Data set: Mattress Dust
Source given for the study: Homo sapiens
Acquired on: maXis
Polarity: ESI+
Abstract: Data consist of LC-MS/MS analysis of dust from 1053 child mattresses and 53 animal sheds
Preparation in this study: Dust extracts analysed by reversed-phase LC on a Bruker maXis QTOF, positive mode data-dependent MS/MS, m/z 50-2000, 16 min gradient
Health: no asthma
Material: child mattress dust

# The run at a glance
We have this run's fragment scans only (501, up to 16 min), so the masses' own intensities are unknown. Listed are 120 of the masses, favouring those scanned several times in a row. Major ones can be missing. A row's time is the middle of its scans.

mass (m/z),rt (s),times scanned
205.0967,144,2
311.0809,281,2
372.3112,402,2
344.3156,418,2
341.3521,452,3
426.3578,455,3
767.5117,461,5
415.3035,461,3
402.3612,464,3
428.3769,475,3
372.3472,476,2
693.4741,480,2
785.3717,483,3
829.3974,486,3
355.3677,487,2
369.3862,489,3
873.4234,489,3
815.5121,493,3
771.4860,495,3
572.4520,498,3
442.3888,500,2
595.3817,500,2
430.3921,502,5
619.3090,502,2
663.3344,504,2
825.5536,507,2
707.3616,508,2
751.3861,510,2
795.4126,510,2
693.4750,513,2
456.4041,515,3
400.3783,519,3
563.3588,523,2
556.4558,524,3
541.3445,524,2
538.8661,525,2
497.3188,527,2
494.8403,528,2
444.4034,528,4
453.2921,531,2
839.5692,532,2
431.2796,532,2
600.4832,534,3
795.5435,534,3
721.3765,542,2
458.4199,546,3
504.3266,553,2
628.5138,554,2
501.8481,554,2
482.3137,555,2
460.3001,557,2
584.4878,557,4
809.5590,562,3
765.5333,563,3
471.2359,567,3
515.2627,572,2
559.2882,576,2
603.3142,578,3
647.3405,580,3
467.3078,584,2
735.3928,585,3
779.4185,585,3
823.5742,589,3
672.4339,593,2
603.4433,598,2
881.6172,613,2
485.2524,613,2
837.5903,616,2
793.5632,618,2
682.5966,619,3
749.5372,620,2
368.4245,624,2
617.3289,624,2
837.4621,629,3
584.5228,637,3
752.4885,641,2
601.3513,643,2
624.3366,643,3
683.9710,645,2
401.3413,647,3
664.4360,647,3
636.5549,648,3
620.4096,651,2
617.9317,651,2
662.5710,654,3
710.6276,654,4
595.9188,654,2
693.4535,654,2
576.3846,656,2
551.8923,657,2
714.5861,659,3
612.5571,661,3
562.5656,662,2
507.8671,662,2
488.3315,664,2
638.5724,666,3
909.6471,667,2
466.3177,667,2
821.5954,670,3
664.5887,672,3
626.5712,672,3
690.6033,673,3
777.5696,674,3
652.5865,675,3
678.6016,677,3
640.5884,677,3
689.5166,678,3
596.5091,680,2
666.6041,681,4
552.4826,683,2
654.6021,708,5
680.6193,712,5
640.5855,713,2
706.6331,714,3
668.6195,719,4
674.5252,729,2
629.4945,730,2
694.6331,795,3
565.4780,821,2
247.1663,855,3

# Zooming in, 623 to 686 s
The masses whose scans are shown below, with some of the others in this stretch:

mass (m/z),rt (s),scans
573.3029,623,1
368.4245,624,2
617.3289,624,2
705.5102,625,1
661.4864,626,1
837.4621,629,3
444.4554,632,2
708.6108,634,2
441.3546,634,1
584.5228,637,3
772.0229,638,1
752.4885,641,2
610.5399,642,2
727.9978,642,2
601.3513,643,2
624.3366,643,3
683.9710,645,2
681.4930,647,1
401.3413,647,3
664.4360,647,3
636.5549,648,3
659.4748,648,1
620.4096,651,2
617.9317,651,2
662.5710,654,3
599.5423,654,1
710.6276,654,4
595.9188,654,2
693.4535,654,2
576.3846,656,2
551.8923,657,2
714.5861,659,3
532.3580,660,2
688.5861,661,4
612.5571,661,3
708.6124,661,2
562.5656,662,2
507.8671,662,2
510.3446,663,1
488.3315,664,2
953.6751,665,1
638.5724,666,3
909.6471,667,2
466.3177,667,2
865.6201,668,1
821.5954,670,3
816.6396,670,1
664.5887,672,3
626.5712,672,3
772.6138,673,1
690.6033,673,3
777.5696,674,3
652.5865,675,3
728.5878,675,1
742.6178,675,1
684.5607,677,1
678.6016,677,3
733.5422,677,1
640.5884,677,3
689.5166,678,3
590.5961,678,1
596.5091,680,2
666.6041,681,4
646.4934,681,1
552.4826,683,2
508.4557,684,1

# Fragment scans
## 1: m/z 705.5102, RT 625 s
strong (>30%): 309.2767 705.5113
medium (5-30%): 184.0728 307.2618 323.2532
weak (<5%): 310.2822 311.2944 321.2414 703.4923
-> Ion formula probably C36H74NaO11+. Another ion of the same compound would help confirm this.
Fragment ions: m/z 705.5113 precursor; m/z 323.2532 C18H36NaO3+; m/z 311.2944 C20H39O2+

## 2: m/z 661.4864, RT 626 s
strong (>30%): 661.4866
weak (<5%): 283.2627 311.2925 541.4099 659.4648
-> Likely formula C34H70O10 ([M+Na]+, ion C34H70NaO10+). Another ion of the same compound would help confirm this.
Fragment ions: m/z 661.4866 precursor; m/z 311.2925 C20H39O2+; m/z 283.2627 C18H35O2+

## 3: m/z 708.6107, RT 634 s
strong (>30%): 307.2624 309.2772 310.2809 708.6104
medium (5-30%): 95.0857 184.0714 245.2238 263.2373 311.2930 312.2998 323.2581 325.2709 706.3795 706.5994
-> Ion formula probably C43H82NO6+.
Fragment ions: m/z 708.6104 precursor; m/z 325.2709 C20H37O3+; m/z 323.2581 C20H35O3+; m/z 311.2930 C20H39O2+; m/z 309.2772 C20H37O2+; m/z 307.2624 C20H35O2+; m/z 263.2373 C18H31O+; m/z 245.2238 C18H29+; m/z 95.0857 C7H11+

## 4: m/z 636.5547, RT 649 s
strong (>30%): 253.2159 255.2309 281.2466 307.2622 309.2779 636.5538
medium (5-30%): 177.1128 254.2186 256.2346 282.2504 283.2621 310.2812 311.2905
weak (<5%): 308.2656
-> Ion formula probably C39H74NO5+.
Fragment ions: m/z 636.5538 precursor; m/z 309.2779 C20H37O2+; m/z 307.2622 C20H35O2+; m/z 283.2621 C18H35O2+; m/z 281.2466 C18H33O2+; m/z 255.2309 C16H31O2+; m/z 253.2159 C16H29O2+

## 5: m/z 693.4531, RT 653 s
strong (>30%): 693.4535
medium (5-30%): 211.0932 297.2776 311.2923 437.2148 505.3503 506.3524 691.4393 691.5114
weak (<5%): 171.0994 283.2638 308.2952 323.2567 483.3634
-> Ion formula probably C37H66NaO10+.
Fragment ions: m/z 693.4535 precursor; m/z 437.2148 C21H34NaO8+; m/z 311.2923 C20H39O2+; m/z 297.2776 C19H37O2+; m/z 283.2638 C18H35O2+; m/z 211.0932 C9H16NaO4+; m/z 171.0994 C7H16NaO3+

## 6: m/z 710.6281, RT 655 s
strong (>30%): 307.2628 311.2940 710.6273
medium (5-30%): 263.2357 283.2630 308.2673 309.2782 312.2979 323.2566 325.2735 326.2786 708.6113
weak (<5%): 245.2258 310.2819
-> Ion formula probably C43H84NO6+.
Fragment ions: m/z 710.6273 precursor; m/z 325.2735 C20H37O3+; m/z 323.2566 C20H35O3+; m/z 311.2940 C20H39O2+; m/z 309.2782 C20H37O2+; m/z 307.2628 C20H35O2+; m/z 283.2630 C18H35O2+; m/z 263.2357 C18H31O+; m/z 245.2258 C18H29+

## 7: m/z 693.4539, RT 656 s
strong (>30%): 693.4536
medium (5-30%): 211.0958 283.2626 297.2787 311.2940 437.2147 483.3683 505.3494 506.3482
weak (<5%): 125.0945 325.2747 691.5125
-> Ion formula probably C37H66NaO10+.
Fragment ions: m/z 693.4536 precursor; m/z 437.2147 C21H34NaO8+; m/z 311.2940 C20H39O2+; m/z 297.2787 C19H37O2+; m/z 283.2626 C18H35O2+

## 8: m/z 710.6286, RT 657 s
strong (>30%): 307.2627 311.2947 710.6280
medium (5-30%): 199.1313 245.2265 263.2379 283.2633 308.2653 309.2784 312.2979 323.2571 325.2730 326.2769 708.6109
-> Ion formula probably C43H84NO6+.
Fragment ions: m/z 710.6280 precursor; m/z 325.2730 C20H37O3+; m/z 323.2571 C20H35O3+; m/z 311.2947 C20H39O2+; m/z 309.2784 C20H37O2+; m/z 307.2627 C20H35O2+; m/z 283.2633 C18H35O2+; m/z 263.2379 C18H31O+; m/z 245.2265 C18H29+; m/z 199.1313 C11H19O3+

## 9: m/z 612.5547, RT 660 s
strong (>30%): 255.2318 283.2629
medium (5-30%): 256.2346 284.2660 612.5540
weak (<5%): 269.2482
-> Tentative formulas, best first: C37H74NO5+, score 0.60. If right, neutral C37H70O5, [M+NH4]+. If C37H74NO5+: assigned product ions: 283.2629 C18H35O2+, 269.2482 C17H33O2+, 255.2318 C16H31O2+. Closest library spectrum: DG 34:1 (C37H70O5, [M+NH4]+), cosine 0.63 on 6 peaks; too weak to name it.

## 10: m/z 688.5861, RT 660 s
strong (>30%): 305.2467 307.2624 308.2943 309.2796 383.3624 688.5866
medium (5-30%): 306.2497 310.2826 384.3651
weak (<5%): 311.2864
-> Ion formula probably C41H79NNaO5+. Another ion of the same compound would help confirm this.

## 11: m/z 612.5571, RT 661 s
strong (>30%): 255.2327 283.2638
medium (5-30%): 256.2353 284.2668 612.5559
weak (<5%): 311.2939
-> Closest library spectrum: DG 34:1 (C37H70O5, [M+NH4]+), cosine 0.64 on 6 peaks; too weak to name it.

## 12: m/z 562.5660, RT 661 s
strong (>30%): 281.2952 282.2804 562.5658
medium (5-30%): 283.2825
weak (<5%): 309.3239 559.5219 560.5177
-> Tentative formulas, best first: C36H72N3O+, score 0.09.

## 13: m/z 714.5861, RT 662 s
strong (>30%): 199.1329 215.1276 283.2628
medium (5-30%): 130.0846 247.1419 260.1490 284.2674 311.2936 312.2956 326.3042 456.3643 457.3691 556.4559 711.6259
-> Tentative formulas, best first: C41H80NO8+, score 0.65. If right, neutral C41H79NO8, [M+H]+. If C41H80NO8+: peaks explained: 556.4559 C32H62NO6+, 456.3643 C26H50NO5+, 326.3042 C20H40NO2+, 311.2936 C20H39O2+, 283.2628 C18H35O2+, 260.1490 C12H22NO5+, 215.1276 C11H19O4+, 199.1329 C11H19O3+, 130.0846 C6H12NO2+.

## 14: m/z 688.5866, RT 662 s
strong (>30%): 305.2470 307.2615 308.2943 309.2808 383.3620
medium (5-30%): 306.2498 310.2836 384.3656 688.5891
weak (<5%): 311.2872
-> Ion formula probably C41H79NNaO5+. Another ion of the same compound would help confirm this.
Fragment ions: m/z 688.5891 precursor; m/z 309.2808 C20H37O2+

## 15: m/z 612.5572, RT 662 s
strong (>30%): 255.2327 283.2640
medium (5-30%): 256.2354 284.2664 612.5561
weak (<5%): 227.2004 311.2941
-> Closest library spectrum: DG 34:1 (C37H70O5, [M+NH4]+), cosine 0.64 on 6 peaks; too weak to name it.

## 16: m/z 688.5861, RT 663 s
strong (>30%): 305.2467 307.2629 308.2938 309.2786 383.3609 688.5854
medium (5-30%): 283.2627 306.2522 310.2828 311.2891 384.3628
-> Ion formula probably C41H79NNaO5+. Another ion of the same compound would help confirm this.
Fragment ions: m/z 688.5854 precursor; m/z 283.2627 C18H35O2+

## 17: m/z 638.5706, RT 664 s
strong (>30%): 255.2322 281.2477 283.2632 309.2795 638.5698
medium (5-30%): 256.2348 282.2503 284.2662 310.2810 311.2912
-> Likely formula C39H76NO5 ([M]+, ion C39H76NO5+).
Ranked candidates for C39H76NO5 [M]+: CCCCCCCCC=CCCCCCCCC(=O)OCC[N+](C)(CCO)CCOC(=O)CCCCCCCCCCCCC (in silico): 0.15; not listed: 0.85
Fragment ions: m/z 638.5698 precursor; m/z 311.2912 C20H39O2+; m/z 309.2795 C20H37O2+; m/z 283.2632 C18H35O2+; m/z 281.2477 C18H33O2+; m/z 255.2322 C16H31O2+

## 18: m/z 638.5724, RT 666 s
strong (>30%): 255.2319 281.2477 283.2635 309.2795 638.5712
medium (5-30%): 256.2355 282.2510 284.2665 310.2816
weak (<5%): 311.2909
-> Likely formula C39H76NO5 ([M]+, ion C39H76NO5+).
Ranked candidates for C39H76NO5 [M]+: CCCCCCCCC=CCCCCCCCC(=O)OCC[N+](C)(CCO)CCOC(=O)CCCCCCCCCCCCC (in silico): 0.15; not listed: 0.85
Fragment ions: m/z 638.5712 precursor; m/z 311.2909 C20H39O2+; m/z 309.2795 C20H37O2+; m/z 283.2635 C18H35O2+; m/z 281.2477 C18H33O2+; m/z 255.2319 C16H31O2+

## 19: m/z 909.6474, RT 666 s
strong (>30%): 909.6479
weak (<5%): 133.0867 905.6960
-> Likely formula C46H94O15 ([M+Na]+, ion C46H94NaO15+). Another ion of the same compound would help confirm this.
Fragment ions: m/z 909.6479 precursor; m/z 133.0867 C6H13O3+

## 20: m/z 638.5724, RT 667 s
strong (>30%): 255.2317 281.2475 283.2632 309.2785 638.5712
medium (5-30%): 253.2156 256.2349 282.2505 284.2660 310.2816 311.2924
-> Likely formula C39H76NO5 ([M]+, ion C39H76NO5+).
Ranked candidates for C39H76NO5 [M]+: CCCCCCCCC=CCCCCCCCC(=O)OCC[N+](C)(CCO)CCOC(=O)CCCCCCCCCCCCC (in silico): 0.15; not listed: 0.85
Fragment ions: m/z 638.5712 precursor; m/z 311.2924 C20H39O2+; m/z 309.2785 C20H37O2+; m/z 283.2632 C18H35O2+; m/z 281.2475 C18H33O2+; m/z 255.2317 C16H31O2+; m/z 253.2156 C16H29O2+

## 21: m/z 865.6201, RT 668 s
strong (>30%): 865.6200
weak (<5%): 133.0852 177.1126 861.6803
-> Ion formula probably C44H90NaO14+. Another ion of the same compound would help confirm this.
Fragment ions: m/z 865.6200 precursor; m/z 177.1126 C8H17O4+; m/z 133.0852 C6H13O3+

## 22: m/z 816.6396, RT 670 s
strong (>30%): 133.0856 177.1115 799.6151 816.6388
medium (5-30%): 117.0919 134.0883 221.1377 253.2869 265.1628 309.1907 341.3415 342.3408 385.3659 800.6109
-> [M+NH4]+ of C42H86O13; a weak lead is CCCCCCCCCCCCCCCCCCOCCOCCOCCOCCOCCOCCOCCOCCOCCOCCOCCOCCO or something close to it.
Ranked candidates for C42H86O13 [M+NH4]+: CCCCCCCCCCCCCCCCCCOCCOCCOCCOCCOCCOCCOCCOCCOCCOCCOCCOCCO: 0.40; CC(CCC(COCCOCCOCCOCCOCCOCCOCCOCCOCCOCCOCCOCCO)C(C)CC(C)(C)C)CC(C)(C)C: 0.03; not listed: 0.57
Fragment ions: m/z 816.6388 precursor; m/z 800.6109 C41H86NO13+ (CH4 lost); m/z 799.6151 C42H87O13+ (NH3 lost); m/z 385.3659 C24H49O3+; m/z 341.3415 C22H45O2+; m/z 309.1907 C14H29O7+; m/z 265.1628 C12H25O6+; m/z 253.2869 C18H37+; m/z 221.1377 C10H21O5+; m/z 177.1115 C8H17O4+; m/z 133.0856 C6H13O3+; m/z 117.0919 C6H13O2+

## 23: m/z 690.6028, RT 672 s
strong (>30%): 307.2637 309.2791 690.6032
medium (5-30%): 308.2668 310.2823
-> Likely formula C43H80NO5 ([M]+, ion C43H80NO5+).
Ranked candidates for C43H80NO5 [M]+: CCCCCC=CCC=CCCCCCCCC(=O)OCC[N+](C)(CCO)CCOC(=O)CCCCCCCC=CCCCCCCCC: 0.34; not listed: 0.66
Fragment ions: m/z 690.6032 precursor; m/z 309.2791 C20H37O2+; m/z 307.2637 C20H35O2+

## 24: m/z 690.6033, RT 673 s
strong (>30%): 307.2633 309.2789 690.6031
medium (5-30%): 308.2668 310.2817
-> Likely formula C43H80NO5 ([M]+, ion C43H80NO5+).
Ranked candidates for C43H80NO5 [M]+: CCCCCC=CCC=CCCCCCCCC(=O)OCC[N+](C)(CCO)CCOC(=O)CCCCCCCC=CCCCCCCCC: 0.34; not listed: 0.66
Fragment ions: m/z 690.6031 precursor; m/z 309.2789 C20H37O2+; m/z 307.2633 C20H35O2+

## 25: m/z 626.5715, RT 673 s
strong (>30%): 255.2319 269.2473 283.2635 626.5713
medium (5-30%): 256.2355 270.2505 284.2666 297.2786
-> Ion formula probably C38H76NO5+. Another ion of the same compound would help confirm this.
Fragment ions: m/z 626.5713 precursor; m/z 297.2786 C19H37O2+; m/z 283.2635 C18H35O2+; m/z 269.2473 C17H33O2+; m/z 255.2319 C16H31O2+

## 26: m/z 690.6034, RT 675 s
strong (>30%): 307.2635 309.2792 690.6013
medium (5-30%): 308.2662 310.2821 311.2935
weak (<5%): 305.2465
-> Likely formula C43H80NO5 ([M]+, ion C43H80NO5+).
Ranked candidates for C43H80NO5 [M]+: CCCCCC=CCC=CCCCCCCCC(=O)OCC[N+](C)(CCO)CCOC(=O)CCCCCCCC=CCCCCCCCC: 0.34; not listed: 0.66
Fragment ions: m/z 690.6013 precursor; m/z 311.2935 C20H39O2+; m/z 309.2792 C20H37O2+; m/z 307.2635 C20H35O2+; m/z 305.2465 C20H33O2+

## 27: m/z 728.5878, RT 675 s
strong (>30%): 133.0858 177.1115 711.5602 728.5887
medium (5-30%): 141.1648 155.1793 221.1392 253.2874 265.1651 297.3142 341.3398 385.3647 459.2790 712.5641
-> [M+NH4]+ of C38H78O11; a weak lead is CCCCCCCCCCCCCCCCCCOCCOCCOCCOCCOCCOCCOCCOCCOCCOCCO or something close to it. This scan alone may not settle the call.
Ranked candidates for C38H78O11 [M+NH4]+: CCCCCCCCCCCCCCCCCCOCCOCCOCCOCCOCCOCCOCCOCCOCCOCCO: 0.31; not listed: 0.69
Fragment ions: m/z 728.5887 precursor; m/z 711.5602 C38H79O11+ (NH3 lost); m/z 459.2790 C20H43O11+; m/z 385.3647 C24H49O3+; m/z 341.3398 C22H45O2+; m/z 297.3142 C20H41O+; m/z 265.1651 C12H25O6+; m/z 253.2874 C18H37+; m/z 155.1793 C11H23+; m/z 141.1648 C10H21+

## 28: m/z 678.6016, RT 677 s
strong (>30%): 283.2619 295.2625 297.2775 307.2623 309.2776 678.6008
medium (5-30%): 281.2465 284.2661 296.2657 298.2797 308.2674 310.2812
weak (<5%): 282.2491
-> Ion formula probably C42H80NO5+.
Ranked candidates for C42H79NO5 [M+H]+: CCCCCCCCC=CCCCCCCCC(=O)OCCN(CCO)CCOC(=O)CCCCCCCC=CCCCCCCCC: 0.20; not listed: 0.80
Fragment ions: m/z 678.6008 precursor; m/z 309.2776 C20H37O2+; m/z 307.2623 C20H35O2+; m/z 297.2775 C19H37O2+; m/z 295.2625 C19H35O2+; m/z 283.2619 C18H35O2+; m/z 281.2465 C18H33O2+

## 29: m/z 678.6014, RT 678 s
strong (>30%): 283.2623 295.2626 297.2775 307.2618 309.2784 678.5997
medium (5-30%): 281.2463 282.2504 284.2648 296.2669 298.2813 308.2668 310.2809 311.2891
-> Ion formula probably C42H80NO5+.
Ranked candidates for C42H79NO5 [M+H]+: CCCCCCCCC=CCCCCCCCC(=O)OCCN(CCO)CCOC(=O)CCCCCCCC=CCCCCCCCC: 0.20; not listed: 0.80
Fragment ions: m/z 678.5997 precursor; m/z 309.2784 C20H37O2+; m/z 307.2618 C20H35O2+; m/z 297.2775 C19H37O2+; m/z 295.2626 C19H35O2+; m/z 283.2623 C18H35O2+; m/z 281.2463 C18H33O2+

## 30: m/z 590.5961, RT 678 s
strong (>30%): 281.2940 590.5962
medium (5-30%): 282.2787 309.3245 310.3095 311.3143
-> Tentative formulas, best first: C38H76N3O+, score 0.56. If C38H76N3O+: fragments: 310.3095 C20H40NO+, 309.3245 C20H41N2+, 282.2787 C18H36NO+, 281.2940 C18H37N2+.

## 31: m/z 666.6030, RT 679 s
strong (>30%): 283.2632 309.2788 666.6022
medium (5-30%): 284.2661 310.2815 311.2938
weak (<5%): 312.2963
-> Likely formula C41H80NO5 ([M]+, ion C41H80NO5+).
Ranked candidates for C41H80NO5 [M]+: CCCCCCCCC=CCCCCCCCC(=O)OCC[N+](C)(CCO)CCOC(=O)CCCCCCCCCCCCCCC (in silico): 0.20; not listed: 0.80
Fragment ions: m/z 666.6022 precursor; m/z 311.2938 C20H39O2+; m/z 309.2788 C20H37O2+; m/z 283.2632 C18H35O2+

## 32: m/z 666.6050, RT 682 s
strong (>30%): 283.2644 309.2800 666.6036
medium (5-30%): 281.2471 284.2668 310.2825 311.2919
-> Likely formula C41H80NO5 ([M]+, ion C41H80NO5+).
Ranked candidates for C41H80NO5 [M]+: CCCCCCCCC=CCCCCCCCC(=O)OCC[N+](C)(CCO)CCOC(=O)CCCCCCCCCCCCCCC (in silico): 0.20; not listed: 0.80
Fragment ions: m/z 666.6036 precursor; m/z 311.2919 C20H39O2+; m/z 309.2800 C20H37O2+; m/z 283.2644 C18H35O2+; m/z 281.2471 C18H33O2+

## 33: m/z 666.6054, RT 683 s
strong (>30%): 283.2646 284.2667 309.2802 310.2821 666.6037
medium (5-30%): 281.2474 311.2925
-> Likely formula C41H80NO5 ([M]+, ion C41H80NO5+).
Ranked candidates for C41H80NO5 [M]+: CCCCCCCCC=CCCCCCCCC(=O)OCC[N+](C)(CCO)CCOC(=O)CCCCCCCCCCCCCCC (in silico): 0.20; not listed: 0.80
Fragment ions: m/z 666.6037 precursor; m/z 311.2925 C20H39O2+; m/z 309.2802 C20H37O2+; m/z 283.2646 C18H35O2+; m/z 281.2474 C18H33O2+

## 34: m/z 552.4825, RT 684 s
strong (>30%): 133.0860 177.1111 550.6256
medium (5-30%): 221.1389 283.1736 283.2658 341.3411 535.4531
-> Likely formula C30H62O7 ([M+NH4]+, ion C30H66NO7+).
Ranked candidates for C30H62O7 [M+NH4]+: CCCCCCCCCCCCCCCCCCOCCOCCOCCOCCOCCOCCO: 0.48; not listed: 0.52
Fragment ions: m/z 535.4531 C30H63O7+ (NH3 lost); m/z 283.2658 C18H35O2+; m/z 283.1736 C12H27O7+

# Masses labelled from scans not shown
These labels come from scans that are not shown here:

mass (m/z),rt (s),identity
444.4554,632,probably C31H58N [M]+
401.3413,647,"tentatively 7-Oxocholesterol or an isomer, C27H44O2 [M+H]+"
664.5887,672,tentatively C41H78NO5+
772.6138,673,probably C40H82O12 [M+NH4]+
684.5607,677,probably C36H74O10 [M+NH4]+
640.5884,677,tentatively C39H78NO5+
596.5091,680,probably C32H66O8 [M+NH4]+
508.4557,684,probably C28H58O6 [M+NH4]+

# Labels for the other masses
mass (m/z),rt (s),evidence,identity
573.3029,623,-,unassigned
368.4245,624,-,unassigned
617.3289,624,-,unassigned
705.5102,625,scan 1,tentatively C36H74NaO11+
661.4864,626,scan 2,probably C34H70O10 [M+Na]+
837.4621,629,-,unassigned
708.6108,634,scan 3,tentatively C43H82NO6+
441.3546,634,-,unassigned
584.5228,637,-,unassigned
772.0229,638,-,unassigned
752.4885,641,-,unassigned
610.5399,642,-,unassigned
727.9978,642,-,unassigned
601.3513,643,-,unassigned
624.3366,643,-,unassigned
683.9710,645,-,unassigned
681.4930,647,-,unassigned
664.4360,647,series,"probably a PEG-type polymer or detergent, in a series with steps of C2H4O"
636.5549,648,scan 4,tentatively C39H74NO5+
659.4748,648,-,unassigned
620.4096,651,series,"probably a PEG-type polymer or detergent, in a series with steps of C2H4O"
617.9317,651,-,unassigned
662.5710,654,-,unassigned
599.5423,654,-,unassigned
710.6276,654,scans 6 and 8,tentatively C43H84NO6+
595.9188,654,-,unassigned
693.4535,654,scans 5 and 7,tentatively C37H66NaO10+
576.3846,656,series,"probably a PEG-type polymer or detergent, in a series with steps of C2H4O"
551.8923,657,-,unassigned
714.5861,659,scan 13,unassigned
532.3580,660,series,"probably a PEG-type polymer or detergent, in a series with steps of C2H4O"
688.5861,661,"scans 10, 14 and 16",tentatively C41H79NNaO5+
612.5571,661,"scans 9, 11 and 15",unassigned
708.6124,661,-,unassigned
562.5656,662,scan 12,unassigned
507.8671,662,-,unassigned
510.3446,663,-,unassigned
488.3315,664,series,"probably a PEG-type polymer or detergent, in a series with steps of C2H4O"
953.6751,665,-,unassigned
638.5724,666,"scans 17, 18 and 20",probably C39H76NO5 [M]+
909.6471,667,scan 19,probably C46H94O15 [M+Na]+
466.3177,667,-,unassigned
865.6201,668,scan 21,tentatively C44H90NaO14+
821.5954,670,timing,"probably [M+Na]+ of the molecule that gives 816.6396 (C42H86O13), usually a lab contaminant"
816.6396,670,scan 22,"tentatively CCCCCCCCCCCCCCCCCCOCCOCCOCCOCCOCCOCCOCCOCCOCCOCCOCCOCCO or an isomer, C42H86O13 [M+NH4]+, usually a lab contaminant"
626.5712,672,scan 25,tentatively C38H76NO5+
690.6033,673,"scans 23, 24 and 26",probably C43H80NO5 [M]+
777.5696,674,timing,probably [M+Na]+ of the molecule that gives 772.6138 (C40H82O12)
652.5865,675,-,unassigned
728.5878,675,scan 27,"tentatively CCCCCCCCCCCCCCCCCCOCCOCCOCCOCCOCCOCCOCCOCCOCCOCCO or an isomer, C38H78O11 [M+NH4]+, usually a lab contaminant"
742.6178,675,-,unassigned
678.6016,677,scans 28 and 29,tentatively C42H80NO5+
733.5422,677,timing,"probably [M+Na]+ of the molecule that gives 728.5878 (C38H78O11), usually a lab contaminant"
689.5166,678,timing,probably [M+Na]+ of the molecule that gives 684.5607 (C36H74O10)
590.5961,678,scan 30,unassigned
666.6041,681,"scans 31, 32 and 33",probably C41H80NO5 [M]+
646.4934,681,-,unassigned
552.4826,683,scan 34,probably C30H62O7 [M+NH4]+

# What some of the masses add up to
- At 670 s, 2 masses probably come from one molecule, tentatively CCCCCCCCCCCCCCCCCCOCCOCCOCCOCCOCCOCCOCCOCCOCCOCCOCCOCCO or an isomer (C42H86O13), usually a lab contaminant: 816.6396 [M+NH4]+ and 821.5954 [M+Na]+.
- At 673 s, 2 masses probably come from one molecule, C40H82O12: 772.6138 [M+NH4]+ and 777.5696 [M+Na]+.
- At 675 s, 2 masses probably come from one molecule, tentatively CCCCCCCCCCCCCCCCCCOCCOCCOCCOCCOCCOCCOCCOCCOCCOCCO or an isomer (C38H78O11), usually a lab contaminant: 728.5878 [M+NH4]+ and 733.5422 [M+Na]+.
- At 677 s, 2 masses probably come from one molecule, C36H74O10: 684.5607 [M+NH4]+ and 689.5166 [M+Na]+.